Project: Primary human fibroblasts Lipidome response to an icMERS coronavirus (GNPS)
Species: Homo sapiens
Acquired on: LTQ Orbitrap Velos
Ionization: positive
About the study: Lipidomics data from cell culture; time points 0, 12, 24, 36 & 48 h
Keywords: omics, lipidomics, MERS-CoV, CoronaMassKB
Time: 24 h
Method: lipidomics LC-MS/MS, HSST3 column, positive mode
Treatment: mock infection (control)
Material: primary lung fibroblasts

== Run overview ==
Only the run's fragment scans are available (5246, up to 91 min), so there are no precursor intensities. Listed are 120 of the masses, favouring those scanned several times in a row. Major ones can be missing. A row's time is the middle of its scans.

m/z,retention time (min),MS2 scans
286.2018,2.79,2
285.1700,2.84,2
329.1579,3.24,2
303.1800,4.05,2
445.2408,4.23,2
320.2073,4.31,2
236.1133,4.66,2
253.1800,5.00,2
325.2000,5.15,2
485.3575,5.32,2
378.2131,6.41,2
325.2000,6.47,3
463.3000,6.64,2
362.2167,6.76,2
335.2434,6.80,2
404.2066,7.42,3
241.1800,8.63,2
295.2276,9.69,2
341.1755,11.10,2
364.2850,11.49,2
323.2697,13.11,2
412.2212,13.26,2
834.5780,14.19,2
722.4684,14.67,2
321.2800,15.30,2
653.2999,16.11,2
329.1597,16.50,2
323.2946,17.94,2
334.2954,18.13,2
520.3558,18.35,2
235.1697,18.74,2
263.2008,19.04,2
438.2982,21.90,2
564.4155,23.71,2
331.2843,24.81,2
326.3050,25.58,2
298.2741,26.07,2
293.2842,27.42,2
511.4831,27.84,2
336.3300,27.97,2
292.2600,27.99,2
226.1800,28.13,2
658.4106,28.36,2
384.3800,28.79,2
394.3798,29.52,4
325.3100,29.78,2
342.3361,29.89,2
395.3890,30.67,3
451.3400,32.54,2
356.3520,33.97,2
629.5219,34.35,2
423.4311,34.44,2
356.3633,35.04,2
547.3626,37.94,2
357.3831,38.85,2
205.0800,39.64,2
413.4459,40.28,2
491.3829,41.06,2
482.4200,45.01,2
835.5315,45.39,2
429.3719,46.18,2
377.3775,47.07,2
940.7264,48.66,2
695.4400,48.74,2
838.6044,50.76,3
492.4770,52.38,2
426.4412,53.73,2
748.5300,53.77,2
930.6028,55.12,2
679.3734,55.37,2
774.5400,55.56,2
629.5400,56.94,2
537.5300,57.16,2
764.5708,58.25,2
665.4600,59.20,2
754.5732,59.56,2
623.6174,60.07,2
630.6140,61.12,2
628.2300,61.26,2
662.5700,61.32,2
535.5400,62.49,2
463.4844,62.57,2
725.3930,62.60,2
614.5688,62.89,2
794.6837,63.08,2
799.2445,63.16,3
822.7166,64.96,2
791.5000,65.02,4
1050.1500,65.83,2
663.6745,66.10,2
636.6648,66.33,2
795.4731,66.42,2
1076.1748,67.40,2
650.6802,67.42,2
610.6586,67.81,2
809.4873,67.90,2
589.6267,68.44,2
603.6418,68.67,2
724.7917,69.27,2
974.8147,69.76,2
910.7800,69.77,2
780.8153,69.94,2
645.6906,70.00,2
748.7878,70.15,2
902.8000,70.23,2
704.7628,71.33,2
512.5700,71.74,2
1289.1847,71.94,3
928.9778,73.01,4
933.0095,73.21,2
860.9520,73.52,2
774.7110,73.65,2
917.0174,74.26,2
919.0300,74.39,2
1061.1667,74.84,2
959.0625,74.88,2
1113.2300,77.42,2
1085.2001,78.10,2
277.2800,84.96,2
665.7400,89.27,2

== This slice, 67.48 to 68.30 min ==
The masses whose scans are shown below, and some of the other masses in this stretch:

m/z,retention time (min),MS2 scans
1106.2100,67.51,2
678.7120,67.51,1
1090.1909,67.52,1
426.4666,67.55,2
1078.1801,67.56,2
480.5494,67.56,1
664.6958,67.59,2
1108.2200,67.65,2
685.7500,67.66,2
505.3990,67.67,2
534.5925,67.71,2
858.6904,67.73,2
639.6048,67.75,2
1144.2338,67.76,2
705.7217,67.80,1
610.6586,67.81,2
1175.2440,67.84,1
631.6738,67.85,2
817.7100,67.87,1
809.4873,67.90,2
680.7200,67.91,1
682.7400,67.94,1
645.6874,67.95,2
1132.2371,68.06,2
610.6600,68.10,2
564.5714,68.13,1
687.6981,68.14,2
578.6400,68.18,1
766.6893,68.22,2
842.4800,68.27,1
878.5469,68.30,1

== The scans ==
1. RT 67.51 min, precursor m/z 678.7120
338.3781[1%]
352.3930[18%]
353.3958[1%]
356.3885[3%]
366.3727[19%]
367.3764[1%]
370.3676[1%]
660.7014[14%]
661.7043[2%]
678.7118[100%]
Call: Reads as inorganic or metal-containing ion. This scan alone may not settle the call.

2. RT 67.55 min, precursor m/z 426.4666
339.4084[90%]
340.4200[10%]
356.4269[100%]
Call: Composition C28H60NO+; not identified further. This scan alone may not settle the call.

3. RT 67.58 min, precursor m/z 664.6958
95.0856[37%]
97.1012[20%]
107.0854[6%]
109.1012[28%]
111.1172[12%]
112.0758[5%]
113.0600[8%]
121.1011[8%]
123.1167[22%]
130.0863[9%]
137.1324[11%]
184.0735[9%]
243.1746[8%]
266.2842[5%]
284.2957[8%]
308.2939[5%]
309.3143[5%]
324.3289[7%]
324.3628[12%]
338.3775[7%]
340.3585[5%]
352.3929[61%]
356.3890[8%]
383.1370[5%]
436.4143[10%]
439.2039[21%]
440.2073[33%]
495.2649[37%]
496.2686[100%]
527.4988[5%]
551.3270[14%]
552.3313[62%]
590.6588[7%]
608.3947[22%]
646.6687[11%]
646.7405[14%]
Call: Tentative composition C44H90NO2+. This scan alone may not settle the call.

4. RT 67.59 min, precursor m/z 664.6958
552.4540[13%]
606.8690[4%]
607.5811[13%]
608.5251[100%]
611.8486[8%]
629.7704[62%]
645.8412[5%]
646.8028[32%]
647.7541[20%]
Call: Reads as inorganic or metal-containing ion.

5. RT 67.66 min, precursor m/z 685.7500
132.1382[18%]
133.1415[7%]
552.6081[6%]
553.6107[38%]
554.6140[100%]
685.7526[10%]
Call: Reads as inorganic or metal-containing ion. This scan alone may not settle the call.

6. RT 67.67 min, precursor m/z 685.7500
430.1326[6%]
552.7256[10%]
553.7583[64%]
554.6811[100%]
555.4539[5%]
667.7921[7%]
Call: Reads as inorganic or metal-containing ion. This scan alone may not settle the call.

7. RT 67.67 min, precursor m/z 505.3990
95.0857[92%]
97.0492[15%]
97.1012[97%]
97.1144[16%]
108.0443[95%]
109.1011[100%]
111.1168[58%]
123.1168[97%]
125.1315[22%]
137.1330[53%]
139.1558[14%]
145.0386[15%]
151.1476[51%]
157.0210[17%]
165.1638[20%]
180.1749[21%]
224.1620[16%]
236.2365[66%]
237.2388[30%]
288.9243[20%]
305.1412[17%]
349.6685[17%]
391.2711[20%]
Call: Candidate ion formulas, none certain: C30H53N2O4+ 0.30. By mass alone: 165.1638 C12H21+, 137.1330 C10H17+, 125.1315 C9H17+, 123.1168 C9H15+, 111.1168 C8H15+, 109.1011 C8H13+, 97.1012 C7H13+, 95.0857 C7H11+.

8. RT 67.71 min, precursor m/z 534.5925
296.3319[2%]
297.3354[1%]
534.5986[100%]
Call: Tentative composition C37H76N+.
Peaks:
  534.5986 precursor
  296.3319 C20H42N+

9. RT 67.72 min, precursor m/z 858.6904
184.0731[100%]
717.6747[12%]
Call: Precursor ion composition C49H97NO8P+; no structure assigned.
Peaks:
  717.6747 C47H89O4+ (loss of C2H8NO4P)
  184.0731 C5H15NO4P+

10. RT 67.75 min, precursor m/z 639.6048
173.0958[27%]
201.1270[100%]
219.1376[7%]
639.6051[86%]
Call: Candidate ion formulas, none certain: C44H79O2+ 0.74; C39H79N2O4+ 0.17. Top candidate: [M+H]+ of C44H78O2. If C44H79O2+: fragment formulas: 219.1376 C14H19O2+, 201.1270 C14H17O+, 173.0958 C12H13O+.

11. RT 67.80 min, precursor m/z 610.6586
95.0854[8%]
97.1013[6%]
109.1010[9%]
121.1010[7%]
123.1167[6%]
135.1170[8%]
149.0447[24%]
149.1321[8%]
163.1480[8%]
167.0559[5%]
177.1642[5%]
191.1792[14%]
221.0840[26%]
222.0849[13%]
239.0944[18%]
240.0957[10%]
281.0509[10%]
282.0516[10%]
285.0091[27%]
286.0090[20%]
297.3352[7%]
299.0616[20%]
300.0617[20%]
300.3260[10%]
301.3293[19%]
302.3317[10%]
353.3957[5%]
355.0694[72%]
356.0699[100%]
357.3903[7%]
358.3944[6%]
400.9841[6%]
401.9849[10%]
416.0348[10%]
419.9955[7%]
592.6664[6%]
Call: By mass alone: 163.1480 C12H19+, 135.1170 C10H15+, 123.1167 C9H15+, 121.1010 C9H13+, 109.1010 C8H13+, 97.1013 C7H13+, 95.0854 C7H11+.

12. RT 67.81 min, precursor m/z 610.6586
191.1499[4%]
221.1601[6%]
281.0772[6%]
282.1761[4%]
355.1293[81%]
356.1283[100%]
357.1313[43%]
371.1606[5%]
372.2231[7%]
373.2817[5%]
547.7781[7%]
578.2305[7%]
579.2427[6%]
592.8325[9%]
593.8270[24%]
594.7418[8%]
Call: Reads as siloxane background ion. This scan alone may not settle the call.

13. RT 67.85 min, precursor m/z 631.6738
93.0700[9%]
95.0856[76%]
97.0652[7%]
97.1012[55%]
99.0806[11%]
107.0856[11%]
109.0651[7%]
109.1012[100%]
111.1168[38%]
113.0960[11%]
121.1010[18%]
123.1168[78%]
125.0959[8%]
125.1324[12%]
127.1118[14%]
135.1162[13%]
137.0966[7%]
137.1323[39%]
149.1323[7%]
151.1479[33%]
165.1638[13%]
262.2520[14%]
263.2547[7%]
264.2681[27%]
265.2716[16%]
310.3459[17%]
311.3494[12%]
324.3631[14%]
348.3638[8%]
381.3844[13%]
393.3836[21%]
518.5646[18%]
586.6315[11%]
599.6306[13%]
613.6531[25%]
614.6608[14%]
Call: Candidate ion formulas, none certain: C44H87O+ 0.14. By mass alone: 165.1638 C12H21+, 151.1479 C11H19+, 149.1323 C11H17+, 137.1323 C10H17+, 125.1324 C9H17+, 123.1168 C9H15+, 121.1010 C9H13+, 111.1168 C8H15+, 109.1012 C8H13+, 107.0856 C8H11+, 97.1012 C7H13+, 95.0856 C7H11+, 93.0700 C7H9+.

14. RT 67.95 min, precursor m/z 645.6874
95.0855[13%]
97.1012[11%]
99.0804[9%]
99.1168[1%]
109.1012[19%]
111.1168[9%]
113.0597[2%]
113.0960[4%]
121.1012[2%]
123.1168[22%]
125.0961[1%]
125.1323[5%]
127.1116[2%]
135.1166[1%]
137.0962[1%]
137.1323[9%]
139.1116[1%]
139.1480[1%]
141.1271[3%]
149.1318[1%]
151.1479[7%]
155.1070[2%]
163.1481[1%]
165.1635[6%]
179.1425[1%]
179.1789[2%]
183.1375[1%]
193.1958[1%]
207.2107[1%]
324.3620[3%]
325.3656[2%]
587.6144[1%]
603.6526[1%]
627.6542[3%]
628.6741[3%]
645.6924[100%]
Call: Tentative composition C45H89O+.
Peaks:
  645.6924 precursor
  587.6144 C41H79O+ (loss of C4H10)
  207.2107 C15H27+
  193.1958 C14H25+
  179.1789 C13H23+
  165.1635 C12H21+
  163.1481 C12H19+
  151.1479 C11H19+
  149.1318 C11H17+
  141.1271 C9H17O+
  139.1480 C10H19+
  139.1116 C9H15O+
  137.1323 C10H17+
  135.1166 C10H15+
  127.1116 C8H15O+
  125.1323 C9H17+
  125.0961 C8H13O+
  123.1168 C9H15+
  121.1012 C9H13+
  113.0960 C7H13O+
  111.1168 C8H15+
  109.1012 C8H13+
  99.1168 C7H15+
  99.0804 C6H11O+
  97.1012 C7H13+
  95.0855 C7H11+

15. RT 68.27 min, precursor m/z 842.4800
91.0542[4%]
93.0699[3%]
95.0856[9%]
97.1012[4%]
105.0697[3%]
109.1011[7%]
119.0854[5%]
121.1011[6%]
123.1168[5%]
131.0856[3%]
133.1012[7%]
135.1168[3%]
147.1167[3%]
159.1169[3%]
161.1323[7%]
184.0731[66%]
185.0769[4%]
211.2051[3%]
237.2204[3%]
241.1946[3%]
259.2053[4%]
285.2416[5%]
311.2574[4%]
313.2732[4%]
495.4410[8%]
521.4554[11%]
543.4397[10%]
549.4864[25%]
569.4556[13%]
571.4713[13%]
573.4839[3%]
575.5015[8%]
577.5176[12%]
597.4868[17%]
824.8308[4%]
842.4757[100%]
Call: By mass alone: 161.1323 C12H17+, 135.1168 C10H15+, 133.1012 C10H13+, 131.0856 C10H11+, 123.1168 C9H15+, 121.1011 C9H13+, 119.0854 C9H11+, 109.1011 C8H13+, 97.1012 C7H13+, 95.0856 C7H11+, 93.0699 C7H9+, 91.0542 C7H7+.

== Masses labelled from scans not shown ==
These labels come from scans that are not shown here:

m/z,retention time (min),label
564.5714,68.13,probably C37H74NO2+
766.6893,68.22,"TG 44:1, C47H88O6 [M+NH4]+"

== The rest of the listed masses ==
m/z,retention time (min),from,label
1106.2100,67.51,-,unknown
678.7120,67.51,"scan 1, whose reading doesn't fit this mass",unknown
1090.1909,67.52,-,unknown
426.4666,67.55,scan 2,probably C28H60NO+
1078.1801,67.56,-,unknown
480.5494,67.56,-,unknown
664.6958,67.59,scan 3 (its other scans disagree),tentatively C44H90NO2+
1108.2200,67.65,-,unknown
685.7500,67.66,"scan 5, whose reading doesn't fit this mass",unknown
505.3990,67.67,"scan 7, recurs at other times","unknown (perhaps background, or a peak's tail)"
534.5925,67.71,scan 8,tentatively C37H76N+
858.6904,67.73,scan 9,C49H97NO8P+
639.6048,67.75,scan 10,unknown
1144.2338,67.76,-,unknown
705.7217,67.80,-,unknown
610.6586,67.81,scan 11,unknown
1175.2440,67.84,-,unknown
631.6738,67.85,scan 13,unknown
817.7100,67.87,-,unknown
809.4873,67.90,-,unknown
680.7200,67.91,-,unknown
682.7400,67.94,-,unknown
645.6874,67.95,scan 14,tentatively C45H89O+
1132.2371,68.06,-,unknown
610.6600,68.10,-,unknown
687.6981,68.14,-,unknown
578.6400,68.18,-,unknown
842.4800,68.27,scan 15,unknown
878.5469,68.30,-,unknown